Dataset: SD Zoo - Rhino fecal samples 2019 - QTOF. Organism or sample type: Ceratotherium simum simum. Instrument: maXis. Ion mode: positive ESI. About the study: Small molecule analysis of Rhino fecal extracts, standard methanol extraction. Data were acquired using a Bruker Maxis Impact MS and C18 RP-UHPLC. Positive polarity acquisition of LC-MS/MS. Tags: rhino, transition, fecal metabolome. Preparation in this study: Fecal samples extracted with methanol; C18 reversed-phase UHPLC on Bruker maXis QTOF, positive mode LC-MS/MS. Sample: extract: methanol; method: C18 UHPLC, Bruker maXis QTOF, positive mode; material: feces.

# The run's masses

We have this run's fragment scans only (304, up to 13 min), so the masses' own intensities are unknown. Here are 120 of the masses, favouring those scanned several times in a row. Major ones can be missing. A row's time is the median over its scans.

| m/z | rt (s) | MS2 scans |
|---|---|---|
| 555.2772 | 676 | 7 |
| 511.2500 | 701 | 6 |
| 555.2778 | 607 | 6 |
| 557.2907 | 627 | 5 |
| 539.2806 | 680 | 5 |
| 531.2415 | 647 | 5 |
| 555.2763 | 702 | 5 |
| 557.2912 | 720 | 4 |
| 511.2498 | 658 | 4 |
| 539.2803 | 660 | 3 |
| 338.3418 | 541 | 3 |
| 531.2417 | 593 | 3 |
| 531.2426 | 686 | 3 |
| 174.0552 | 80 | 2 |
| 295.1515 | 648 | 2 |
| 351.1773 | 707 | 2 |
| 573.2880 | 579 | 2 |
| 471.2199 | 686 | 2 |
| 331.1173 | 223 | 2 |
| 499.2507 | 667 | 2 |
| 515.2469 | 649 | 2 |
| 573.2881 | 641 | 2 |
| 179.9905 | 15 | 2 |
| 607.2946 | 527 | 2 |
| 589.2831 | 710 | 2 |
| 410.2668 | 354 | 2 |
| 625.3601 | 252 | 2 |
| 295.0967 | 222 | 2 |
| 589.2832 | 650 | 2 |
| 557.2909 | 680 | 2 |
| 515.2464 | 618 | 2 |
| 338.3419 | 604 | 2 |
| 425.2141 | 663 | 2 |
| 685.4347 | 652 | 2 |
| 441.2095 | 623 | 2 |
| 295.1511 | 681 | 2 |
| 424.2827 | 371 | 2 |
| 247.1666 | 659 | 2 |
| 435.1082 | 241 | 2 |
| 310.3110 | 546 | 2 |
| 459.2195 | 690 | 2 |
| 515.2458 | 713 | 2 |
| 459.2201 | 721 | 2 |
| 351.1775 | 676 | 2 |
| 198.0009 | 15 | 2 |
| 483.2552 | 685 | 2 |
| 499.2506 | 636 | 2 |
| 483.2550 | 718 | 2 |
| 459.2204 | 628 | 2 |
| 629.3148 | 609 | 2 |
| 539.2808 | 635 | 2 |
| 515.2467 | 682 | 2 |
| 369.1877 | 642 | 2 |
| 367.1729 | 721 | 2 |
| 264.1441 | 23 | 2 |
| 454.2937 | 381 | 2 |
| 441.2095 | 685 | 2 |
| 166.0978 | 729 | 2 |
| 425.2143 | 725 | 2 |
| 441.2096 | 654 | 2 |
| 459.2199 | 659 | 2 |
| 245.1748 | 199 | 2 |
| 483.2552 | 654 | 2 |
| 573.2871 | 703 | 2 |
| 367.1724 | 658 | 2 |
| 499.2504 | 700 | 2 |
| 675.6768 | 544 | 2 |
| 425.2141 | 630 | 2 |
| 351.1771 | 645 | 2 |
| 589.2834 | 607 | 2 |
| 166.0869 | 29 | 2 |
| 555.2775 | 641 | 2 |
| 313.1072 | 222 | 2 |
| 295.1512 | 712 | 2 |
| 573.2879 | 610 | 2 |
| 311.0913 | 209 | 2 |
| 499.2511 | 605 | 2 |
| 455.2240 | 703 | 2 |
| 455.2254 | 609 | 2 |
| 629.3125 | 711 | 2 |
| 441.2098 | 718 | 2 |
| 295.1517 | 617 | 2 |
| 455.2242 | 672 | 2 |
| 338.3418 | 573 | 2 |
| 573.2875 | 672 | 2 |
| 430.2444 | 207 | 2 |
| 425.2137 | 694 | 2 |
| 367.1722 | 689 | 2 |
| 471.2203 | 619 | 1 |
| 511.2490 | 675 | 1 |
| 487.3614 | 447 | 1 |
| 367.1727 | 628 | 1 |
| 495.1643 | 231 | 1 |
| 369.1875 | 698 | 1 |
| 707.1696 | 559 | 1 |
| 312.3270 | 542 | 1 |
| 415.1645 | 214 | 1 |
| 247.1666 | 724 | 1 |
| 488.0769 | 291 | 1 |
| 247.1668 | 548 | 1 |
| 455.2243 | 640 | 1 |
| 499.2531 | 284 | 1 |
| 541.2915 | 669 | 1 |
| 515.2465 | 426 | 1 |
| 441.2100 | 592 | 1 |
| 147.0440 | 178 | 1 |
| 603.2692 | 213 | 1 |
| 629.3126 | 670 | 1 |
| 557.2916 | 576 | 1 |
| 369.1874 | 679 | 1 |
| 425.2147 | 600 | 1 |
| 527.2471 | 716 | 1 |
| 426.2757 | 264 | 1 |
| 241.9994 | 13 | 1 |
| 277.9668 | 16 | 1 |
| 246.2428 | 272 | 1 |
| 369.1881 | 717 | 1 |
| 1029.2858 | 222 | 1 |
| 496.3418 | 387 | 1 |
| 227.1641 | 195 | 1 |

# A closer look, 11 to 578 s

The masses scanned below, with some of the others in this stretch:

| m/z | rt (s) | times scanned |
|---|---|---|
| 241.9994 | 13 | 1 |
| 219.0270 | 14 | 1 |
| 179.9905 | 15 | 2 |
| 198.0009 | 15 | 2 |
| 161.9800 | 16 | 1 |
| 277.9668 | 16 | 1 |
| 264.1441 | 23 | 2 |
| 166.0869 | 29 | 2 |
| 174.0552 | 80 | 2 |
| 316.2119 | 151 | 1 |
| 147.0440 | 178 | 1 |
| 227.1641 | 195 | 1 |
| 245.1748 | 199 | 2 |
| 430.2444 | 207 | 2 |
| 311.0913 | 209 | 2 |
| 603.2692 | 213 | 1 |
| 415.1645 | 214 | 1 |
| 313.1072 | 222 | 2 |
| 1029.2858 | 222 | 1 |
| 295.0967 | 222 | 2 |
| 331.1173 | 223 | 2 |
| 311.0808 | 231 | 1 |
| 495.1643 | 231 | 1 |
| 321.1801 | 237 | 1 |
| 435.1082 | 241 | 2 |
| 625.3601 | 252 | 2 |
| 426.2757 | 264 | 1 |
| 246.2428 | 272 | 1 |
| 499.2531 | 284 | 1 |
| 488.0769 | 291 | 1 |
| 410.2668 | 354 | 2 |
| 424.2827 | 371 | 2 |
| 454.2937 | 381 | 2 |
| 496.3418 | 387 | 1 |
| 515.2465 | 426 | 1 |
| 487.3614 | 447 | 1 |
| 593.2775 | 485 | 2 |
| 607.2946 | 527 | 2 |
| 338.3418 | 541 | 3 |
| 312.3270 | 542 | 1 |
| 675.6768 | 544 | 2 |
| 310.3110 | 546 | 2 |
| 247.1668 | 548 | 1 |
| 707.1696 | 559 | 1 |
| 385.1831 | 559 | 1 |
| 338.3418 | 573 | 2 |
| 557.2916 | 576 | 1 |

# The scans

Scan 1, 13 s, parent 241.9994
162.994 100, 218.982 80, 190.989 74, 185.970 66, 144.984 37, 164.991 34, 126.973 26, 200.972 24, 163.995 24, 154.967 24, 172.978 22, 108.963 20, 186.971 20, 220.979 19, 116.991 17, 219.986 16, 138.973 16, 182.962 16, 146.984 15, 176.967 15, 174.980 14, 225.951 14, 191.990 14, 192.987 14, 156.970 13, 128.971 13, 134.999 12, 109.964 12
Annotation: Likely inorganic or metal-containing ion. A better scan would help confirm this. (p = 0.78)

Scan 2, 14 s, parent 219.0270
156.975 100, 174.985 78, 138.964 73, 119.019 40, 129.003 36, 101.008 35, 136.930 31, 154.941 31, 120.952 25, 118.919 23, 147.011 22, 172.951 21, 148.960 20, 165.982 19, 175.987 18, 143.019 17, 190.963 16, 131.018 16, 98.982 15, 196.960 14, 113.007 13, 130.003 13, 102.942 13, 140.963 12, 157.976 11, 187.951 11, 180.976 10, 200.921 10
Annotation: Likely inorganic or metal-containing ion. (p = 0.80)

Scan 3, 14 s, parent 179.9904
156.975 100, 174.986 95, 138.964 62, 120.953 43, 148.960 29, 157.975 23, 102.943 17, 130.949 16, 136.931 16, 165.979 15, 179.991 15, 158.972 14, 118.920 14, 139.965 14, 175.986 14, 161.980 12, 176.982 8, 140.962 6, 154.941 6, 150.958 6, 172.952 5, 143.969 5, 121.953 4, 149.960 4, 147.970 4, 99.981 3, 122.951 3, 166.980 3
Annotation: Likely inorganic or metal-containing ion. (p = 0.80)

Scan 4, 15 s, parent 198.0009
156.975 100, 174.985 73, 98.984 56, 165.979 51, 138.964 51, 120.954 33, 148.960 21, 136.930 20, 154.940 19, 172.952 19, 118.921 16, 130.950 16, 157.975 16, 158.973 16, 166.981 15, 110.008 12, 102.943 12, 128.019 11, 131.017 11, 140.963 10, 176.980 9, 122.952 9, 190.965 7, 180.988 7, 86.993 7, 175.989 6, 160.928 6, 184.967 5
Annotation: Likely inorganic or metal-containing ion. (p = 0.80)

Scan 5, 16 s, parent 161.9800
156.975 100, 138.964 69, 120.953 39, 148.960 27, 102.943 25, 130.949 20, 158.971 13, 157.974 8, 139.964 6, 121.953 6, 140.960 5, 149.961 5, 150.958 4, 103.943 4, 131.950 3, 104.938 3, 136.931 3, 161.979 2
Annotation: Likely inorganic or metal-containing ion. (p = 0.80)

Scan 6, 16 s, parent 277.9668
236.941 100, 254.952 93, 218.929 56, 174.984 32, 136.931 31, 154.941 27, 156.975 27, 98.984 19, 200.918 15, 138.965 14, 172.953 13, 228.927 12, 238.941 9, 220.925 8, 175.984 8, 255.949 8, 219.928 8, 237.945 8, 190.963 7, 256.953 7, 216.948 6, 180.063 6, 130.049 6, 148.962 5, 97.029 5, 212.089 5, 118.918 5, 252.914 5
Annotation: Likely inorganic or metal-containing ion. (p = 0.80)

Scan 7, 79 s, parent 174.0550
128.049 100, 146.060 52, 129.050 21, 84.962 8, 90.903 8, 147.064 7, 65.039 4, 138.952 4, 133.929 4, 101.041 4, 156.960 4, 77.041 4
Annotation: [M+H]+ of C10H7NO2; best candidate, uncertain: 2-quinolinecarboxylic acid, O=C(O)c1ccc2ccccc2n1. (p = 0.64).
Annotated peaks: 65.039 C5H5+ (loss of C5H3NO2); 128.049 C9H6N+ (loss of CH2O2); 146.060 C9H8NO+ (loss of CO)
Ranked candidates for C10H7NO2 [M+H]+: 2-quinolinecarboxylic acid, O=C(O)c1ccc2ccccc2n1 (64%); something else (36%)

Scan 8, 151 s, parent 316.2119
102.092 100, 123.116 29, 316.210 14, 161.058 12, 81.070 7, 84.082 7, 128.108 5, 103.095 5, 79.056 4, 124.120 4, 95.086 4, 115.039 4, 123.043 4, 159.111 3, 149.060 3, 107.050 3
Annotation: C16H30NO5+; most likely C16H29NO5 as [M+H]+. No structure assigned. (p = 0.90). Likely class: Fatty Acyls.
Annotated peaks: 79.056 C6H7+; 81.070 C6H9+; 84.082 C5H10N+; 102.092 C5H12NO+; 123.116 C9H15+ (loss of C7H15NO5); 128.108 C7H14NO+ (loss of C9H16O4); 316.210 precursor
Ranked candidates for C16H29NO5 [M+H]+: COC(=O)CCC(=O)OCCN1C(C)(C)CC(O)CC1(C)C (11%); CC1(C)CC(OC(=O)CCCC(=O)O)CC(C)(C)N1CCO (in silico) (3%); COC(=O)CCC(=O)OC1CC(C)(C)N(CCO)C(C)(C)C1 (in silico) (3%); something else (83%)

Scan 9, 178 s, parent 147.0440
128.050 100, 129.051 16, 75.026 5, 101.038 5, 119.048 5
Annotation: Tentative composition C9H7O2+. This ion alone may not settle the call. Much of the strong signal is not assigned to this ion.

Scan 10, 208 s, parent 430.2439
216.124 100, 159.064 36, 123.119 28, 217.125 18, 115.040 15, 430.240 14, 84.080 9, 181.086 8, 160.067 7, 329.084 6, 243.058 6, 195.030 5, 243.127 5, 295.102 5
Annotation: [M+H]+ of C21H35NO8, probably COC(=O)CCC(=O)OCCN1C(C)(C)CC(OC(=O)CCC(=O)OC)CC1(C)C. (p = 0.76). Likely class: Carboxylic acids and derivatives.
Annotated peaks: 84.080 C5H10N+ tetrahydropyridinium (piperidine type); 159.064 C7H11O4+ from *CCOC(=O)CCC(=O)OC; 195.030 C9H7O5+; 216.124 C10H18NO4+; 430.240 precursor
Ranked candidates for C21H35NO8 [M+H]+: COC(=O)CCC(=O)OCCN1C(C)(C)CC(OC(=O)CCC(=O)OC)CC1(C)C (76%); something else (24%)

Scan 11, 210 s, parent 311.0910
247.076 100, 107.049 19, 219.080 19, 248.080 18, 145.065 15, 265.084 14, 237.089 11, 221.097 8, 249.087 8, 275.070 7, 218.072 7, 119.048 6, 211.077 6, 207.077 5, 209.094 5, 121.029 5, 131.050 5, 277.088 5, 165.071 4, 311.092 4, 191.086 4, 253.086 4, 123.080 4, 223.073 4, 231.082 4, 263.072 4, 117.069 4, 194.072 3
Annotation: C18H15O5+; most likely C18H14O5 as [M+H]+. No structure assigned. (p = 0.86).
Annotated peaks: 107.049 C7H7O+; 119.048 C8H7O+ (loss of C10H8O4); 121.029 C7H5O2+ (loss of C11H10O3); 131.050 C9H7O+ (loss of C9H8O4); 145.065 C10H9O+ (loss of C8H6O4); 165.071 C13H9+ (loss of C5H6O5); 191.086 C15H11+ (loss of C3H4O5); 219.080 C16H11O+ (loss of C2H4O4); 221.097 C16H13O+ (loss of C2H2O4); 247.076 C17H11O2+ (loss of CH2O2 + H2O); 253.086 C16H13O3+ (loss of C2H2O2); 265.084 C17H13O3+ (loss of CH2O2); 275.070 C18H11O3+ (loss of 2 H2O); 311.092 precursor

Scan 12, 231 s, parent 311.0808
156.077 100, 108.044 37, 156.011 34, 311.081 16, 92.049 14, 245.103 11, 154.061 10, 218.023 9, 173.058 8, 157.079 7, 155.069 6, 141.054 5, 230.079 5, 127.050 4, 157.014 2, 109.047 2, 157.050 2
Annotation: [M+H]+ of C12H14N4O4S, probably Sulfadimethoxine, COc1cc(NS(=O)(=O)c2ccc(N)cc2)nc(OC)n1. (p = 0.79). Likely class: Benzene and substituted derivatives.
Annotated peaks: 92.049 C6H6N+ from *c1ccc(N)cc1; 108.044 C6H6NO+; 127.050 C5H7N2O2+ (loss of C7H8N2O2S); 154.061 C6H8N3O2+ from *Nc1cc(OC)nc(OC)n1; 156.011 C6H6NO2S+ from *S(=O)(=O)c1ccc(N)cc1; 156.077 C6H10N3O2+ from *Nc1cc(OC)nc(OC)n1; 218.023 C6H8N3O4S+ from *S(=O)(=O)Nc1cc(OC)nc(OC)n1; 245.103 C12H13N4O2+ (loss of H2O2S); 311.081 precursor
Ranked candidates for C12H14N4O4S [M+H]+: Sulfadimethoxine, COc1cc(NS(=O)(=O)c2ccc(N)cc2)nc(OC)n1 (79%); sulphamoprine, COc1cc(OC)nc(NS(=O)(=O)c2ccc(N)cc2)n1 (9%); Sulfadoxine, COc1ncnc(NS(=O)(=O)c2ccc(N)cc2)c1OC (5%); something else (7%)

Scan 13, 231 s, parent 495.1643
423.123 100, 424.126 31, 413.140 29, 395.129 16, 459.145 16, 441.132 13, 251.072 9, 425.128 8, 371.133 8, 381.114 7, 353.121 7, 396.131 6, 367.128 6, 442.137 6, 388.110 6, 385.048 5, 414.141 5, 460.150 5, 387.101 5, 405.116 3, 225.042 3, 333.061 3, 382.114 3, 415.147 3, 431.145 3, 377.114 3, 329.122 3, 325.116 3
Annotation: Tentative composition C27H27O9+. (p = 0.52).
Annotated peaks: 251.072 C16H11O3+; 353.121 C17H21O8+ (loss of C10H6O); 381.114 C25H17O4+; 395.129 C26H19O4+; 413.140 C26H21O5+; 423.123 C27H19O5+; 441.132 C27H21O6+ (loss of 3 H2O); 459.145 C27H23O7+ (loss of 2 H2O)

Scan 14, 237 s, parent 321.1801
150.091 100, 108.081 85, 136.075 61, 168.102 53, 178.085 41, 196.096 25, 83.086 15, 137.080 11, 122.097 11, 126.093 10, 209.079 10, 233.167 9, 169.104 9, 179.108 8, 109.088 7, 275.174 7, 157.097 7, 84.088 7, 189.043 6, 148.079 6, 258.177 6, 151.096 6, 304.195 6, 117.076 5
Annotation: C17H25N2O4+; most likely C17H24N2O4 as [M+H]+. No structure assigned. (p = 0.88).
Annotated peaks: 83.086 C6H11+; 108.081 C7H10N+; 122.097 C8H12N+ (loss of C9H13NO4); 126.093 C7H12NO+ (loss of C10H13NO3); 136.075 C8H10NO+ (loss of C9H15NO3); 150.091 C9H12NO+ (loss of C8H13NO3); 157.097 C7H13N2O2+ (loss of C10H12O2); 168.102 C9H14NO2+ (loss of C8H11NO2); 178.085 C10H12NO2+ (loss of C7H13NO2); 196.096 C10H14NO3+ (loss of C7H11NO); 233.167 C14H21N2O+ (loss of C3H4O3); 275.174 C16H23N2O2+ (loss of CH2O2)

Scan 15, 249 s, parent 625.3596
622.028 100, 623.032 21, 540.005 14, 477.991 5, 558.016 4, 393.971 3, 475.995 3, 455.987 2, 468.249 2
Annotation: The ion is C34H49N4O7+. A better scan would help confirm this. Much of the strong signal is not assigned to this ion.

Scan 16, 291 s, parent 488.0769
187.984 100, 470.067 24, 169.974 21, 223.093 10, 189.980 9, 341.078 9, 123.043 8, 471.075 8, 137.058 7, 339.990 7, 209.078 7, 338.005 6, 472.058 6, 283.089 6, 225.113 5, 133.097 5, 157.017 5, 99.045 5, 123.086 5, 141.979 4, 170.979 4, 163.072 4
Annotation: Likely inorganic or metal-containing ion. (p = 0.80)

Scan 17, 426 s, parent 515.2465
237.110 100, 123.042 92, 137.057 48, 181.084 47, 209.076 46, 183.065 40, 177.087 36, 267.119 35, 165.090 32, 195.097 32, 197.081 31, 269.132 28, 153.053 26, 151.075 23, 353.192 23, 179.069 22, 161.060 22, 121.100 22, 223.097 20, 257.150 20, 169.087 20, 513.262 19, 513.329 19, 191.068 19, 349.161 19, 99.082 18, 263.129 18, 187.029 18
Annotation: C23H40NaO11+; most likely C23H40O11 as [M+Na]+. No structure assigned. A better scan would help confirm this. (p = 0.70).
Annotated peaks: 151.075 C9H11O2+; 153.053 C6H10NaO3+; 161.060 C10H9O2+; 169.087 C9H13O3+; 191.068 C9H12NaO3+; 257.150 C15H22NaO2+; 263.129 C15H19O4+; 349.161 C17H26NaO6+ (loss of C6H14O5); 353.192 C17H30NaO6+ (loss of C6H10O5)

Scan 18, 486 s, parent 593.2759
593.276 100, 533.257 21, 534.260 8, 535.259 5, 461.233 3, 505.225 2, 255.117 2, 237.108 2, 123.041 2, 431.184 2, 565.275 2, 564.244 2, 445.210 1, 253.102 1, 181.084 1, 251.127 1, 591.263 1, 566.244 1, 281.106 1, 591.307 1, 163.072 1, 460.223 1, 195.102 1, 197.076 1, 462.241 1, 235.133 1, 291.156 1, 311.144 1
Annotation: Tentative composition C35H37N4O5+. (p = 0.53).
Annotated peaks: 253.102 C20H13+; 311.144 C23H19O+; 445.210 C27H29N2O4+ (loss of C8H8N2O); 460.223 C27H30N3O4+ (loss of C8H7NO); 505.225 C31H29N4O3+ (loss of C4H8O2); 533.257 C33H33N4O3+ (loss of C2H4O2); 593.276 precursor

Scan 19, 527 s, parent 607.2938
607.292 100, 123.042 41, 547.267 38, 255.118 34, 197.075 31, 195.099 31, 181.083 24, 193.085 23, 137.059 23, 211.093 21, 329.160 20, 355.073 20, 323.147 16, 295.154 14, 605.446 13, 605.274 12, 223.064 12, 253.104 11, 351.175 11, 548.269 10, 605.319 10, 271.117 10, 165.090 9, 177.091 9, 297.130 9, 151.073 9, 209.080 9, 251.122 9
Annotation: Tentative composition C36H39N4O5+. A better scan would help confirm this. (p = 0.74).
Annotated peaks: 297.130 C22H17O+; 329.160 C17H21N4O3+; 351.175 C26H23O+; 355.073 C21H11N2O4+; 547.267 C34H35N4O3+ (loss of C2H4O2); 607.292 precursor

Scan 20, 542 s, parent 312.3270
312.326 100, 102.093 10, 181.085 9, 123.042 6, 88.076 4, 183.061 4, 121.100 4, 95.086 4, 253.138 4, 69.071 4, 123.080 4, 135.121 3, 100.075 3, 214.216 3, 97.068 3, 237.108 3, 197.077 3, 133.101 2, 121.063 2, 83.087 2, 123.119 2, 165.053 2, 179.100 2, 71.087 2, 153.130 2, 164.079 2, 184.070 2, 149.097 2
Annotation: Tentative composition C20H42NO+. A better scan would help confirm this.

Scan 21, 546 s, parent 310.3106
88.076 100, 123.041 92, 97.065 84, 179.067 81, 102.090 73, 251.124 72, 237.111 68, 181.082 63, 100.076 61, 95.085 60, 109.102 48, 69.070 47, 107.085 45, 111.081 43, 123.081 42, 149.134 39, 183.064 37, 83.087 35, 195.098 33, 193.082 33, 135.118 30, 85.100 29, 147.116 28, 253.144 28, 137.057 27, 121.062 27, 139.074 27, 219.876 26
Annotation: Tentative composition C20H40NO+. (p = 0.80).
Annotated peaks: 69.070 C5H9+; 83.087 C6H11+; 85.100 C6H13+; 88.076 C4H10NO+; 95.085 C7H11+; 97.065 C6H9O+; 100.076 C5H10NO+; 102.090 C5H12NO+; 107.085 C8H11+; 109.102 C8H13+; 111.081 C7H11O+ (loss of C13H29N); 123.081 C8H11O+; 135.118 C10H15+; 147.116 C11H15+

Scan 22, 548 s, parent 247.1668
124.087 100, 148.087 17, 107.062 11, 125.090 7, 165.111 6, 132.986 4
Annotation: Tentative composition C12H19N6+. (p = 0.74).
Annotated peaks: 124.087 C6H10N3+ (loss of C6H9N3); 148.087 C8H10N3+ (loss of C4H9N3)

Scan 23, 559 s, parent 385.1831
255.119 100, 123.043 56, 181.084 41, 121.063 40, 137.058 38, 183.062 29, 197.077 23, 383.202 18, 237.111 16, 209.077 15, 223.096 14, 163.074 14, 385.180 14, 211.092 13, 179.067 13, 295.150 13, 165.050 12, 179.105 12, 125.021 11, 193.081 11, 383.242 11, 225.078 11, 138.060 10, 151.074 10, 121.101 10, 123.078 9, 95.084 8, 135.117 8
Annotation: Tentative composition C17H30NaO8+. (p = 0.60).
Annotated peaks: 121.101 C9H13+; 123.078 C6H12NaO+; 125.021 C4H6NaO3+; 135.117 C10H15+; 151.074 C9H11O2+; 385.180 precursor

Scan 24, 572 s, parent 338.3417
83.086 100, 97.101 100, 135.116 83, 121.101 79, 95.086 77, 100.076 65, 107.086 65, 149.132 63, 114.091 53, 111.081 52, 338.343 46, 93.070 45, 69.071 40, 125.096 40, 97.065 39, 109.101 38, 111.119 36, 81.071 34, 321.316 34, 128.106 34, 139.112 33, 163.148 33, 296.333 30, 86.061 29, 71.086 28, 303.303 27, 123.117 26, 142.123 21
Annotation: C22H44NO+; most likely C22H43NO as [M+H]+. No structure assigned. (p = 0.95). Likely class: Fatty Acyls.
Annotated peaks: 69.071 C5H9+; 71.086 C5H11+; 81.071 C6H9+; 83.086 C6H11+; 86.061 C4H8NO+; 93.070 C7H9+; 95.086 C7H11+; 97.065 C6H9O+; 97.101 C7H13+; 100.076 C5H10NO+; 107.086 C8H11+; 109.101 C8H13+; 111.081 C7H11O+; 114.091 C6H12NO+; 121.101 C9H13+; 123.117 C9H15+; 125.096 C8H13O+; 128.106 C7H14NO+; 135.116 C10H15+; 139.112 C9H15O+ (loss of C13H29N); 142.123 C8H16NO+ (loss of C14H28); 149.132 C11H17+; 163.148 C12H19+; 296.333 C20H42N+ (loss of C2H2O); 303.303 C22H39+ (loss of H2O + NH3); 321.316 C22H41O+ (loss of NH3); 338.343 precursor

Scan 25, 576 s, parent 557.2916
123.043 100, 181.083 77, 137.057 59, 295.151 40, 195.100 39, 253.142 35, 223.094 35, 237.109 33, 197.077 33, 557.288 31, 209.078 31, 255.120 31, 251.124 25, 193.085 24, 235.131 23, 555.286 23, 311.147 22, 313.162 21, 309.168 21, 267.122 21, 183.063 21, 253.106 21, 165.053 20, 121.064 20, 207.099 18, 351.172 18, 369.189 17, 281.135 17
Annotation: Candidate ion formulas, none certain: C26H46NaO11+ 0.10. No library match.

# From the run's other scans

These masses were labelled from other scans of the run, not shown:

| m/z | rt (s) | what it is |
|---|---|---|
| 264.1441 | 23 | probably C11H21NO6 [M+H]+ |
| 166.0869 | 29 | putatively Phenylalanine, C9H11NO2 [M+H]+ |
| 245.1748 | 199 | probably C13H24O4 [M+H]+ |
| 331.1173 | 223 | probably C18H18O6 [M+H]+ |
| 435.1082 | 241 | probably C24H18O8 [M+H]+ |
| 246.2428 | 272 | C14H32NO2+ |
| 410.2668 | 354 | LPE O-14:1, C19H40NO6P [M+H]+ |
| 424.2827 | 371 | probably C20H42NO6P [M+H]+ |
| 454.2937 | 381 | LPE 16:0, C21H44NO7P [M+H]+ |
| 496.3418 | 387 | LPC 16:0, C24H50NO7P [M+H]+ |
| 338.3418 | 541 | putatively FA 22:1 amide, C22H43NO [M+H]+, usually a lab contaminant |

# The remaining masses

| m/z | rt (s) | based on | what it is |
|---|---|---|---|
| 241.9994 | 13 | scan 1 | probably an inorganic or metal-containing ion |
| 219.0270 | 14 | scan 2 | probably an inorganic or metal-containing ion |
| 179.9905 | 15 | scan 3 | probably an inorganic or metal-containing ion |
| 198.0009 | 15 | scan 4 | probably an inorganic or metal-containing ion |
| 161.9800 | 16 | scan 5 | probably an inorganic or metal-containing ion |
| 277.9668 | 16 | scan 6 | probably an inorganic or metal-containing ion |
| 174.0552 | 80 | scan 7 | tentatively 2-quinolinecarboxylic acid, C10H7NO2 [M+H]+ |
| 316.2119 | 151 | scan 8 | probably C16H29NO5 [M+H]+ |
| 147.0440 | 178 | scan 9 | tentatively C9H7O2+ (the spectrum may be mixed) |
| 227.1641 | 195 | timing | probably [M+H-H2O]+ of the molecule that gives 245.1748 (C13H24O4) |
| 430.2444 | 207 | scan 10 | likely COC(=O)CCC(=O)OCCN1C(C)(C)CC(OC(=O)CCC(=O)OC)CC1(C)C, C21H35NO8 [M+H]+, usually a lab contaminant |
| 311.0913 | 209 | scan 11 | probably C18H14O5 [M+H]+ |
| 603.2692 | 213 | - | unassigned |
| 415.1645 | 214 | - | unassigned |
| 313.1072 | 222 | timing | probably [M+H-H2O]+ of the molecule that gives 331.1173 (C18H18O6) |
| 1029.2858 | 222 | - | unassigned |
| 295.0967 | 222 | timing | probably [M+H-2H2O]+ of the molecule that gives 331.1173 (C18H18O6) |
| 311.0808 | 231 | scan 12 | likely Sulfadimethoxine, C12H14N4O4S [M+H]+, often an added standard |
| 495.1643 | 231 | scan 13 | tentatively C27H27O9+ |
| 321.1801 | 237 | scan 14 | probably C17H24N2O4 [M+H]+ |
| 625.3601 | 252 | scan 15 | probably C34H49N4O7+ (the spectrum may be mixed) |
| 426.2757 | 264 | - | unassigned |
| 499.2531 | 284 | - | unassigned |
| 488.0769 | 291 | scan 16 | probably an inorganic or metal-containing ion |
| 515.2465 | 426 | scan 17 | probably C23H40O11 [M+Na]+ |
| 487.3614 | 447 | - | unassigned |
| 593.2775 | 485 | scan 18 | tentatively C35H37N4O5+ |
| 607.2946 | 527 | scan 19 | tentatively C36H39N4O5+ |
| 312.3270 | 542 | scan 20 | tentatively C20H42NO+ |
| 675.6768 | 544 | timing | probably [2M+H]+ of the molecule that gives 338.3418 (putatively FA 22:1 amide), usually a lab contaminant |
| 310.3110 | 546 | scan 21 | tentatively C20H40NO+ |
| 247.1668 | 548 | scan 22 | tentatively C12H19N6+ |
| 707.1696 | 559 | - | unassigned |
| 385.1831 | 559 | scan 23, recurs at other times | tentatively C17H30NaO8+ (perhaps background, or a peak's tail) |
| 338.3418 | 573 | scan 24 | probably C22H43NO [M+H]+ |
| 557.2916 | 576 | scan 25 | unassigned |

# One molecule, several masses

- At 199 s, 2 masses probably come from one molecule, C13H24O4: 245.1748 [M+H]+ and 227.1641 [M+H-H2O]+.
- At 223 s, 3 masses probably come from one molecule, C18H18O6: 331.1173 [M+H]+, 313.1072 [M+H-H2O]+ and 295.0967 [M+H-2H2O]+.
- At 541 s, 2 masses probably come from one molecule, putatively FA 22:1 amide (C22H43NO), usually a lab contaminant: 338.3418 [M+H]+ and 675.6768 [2M+H]+.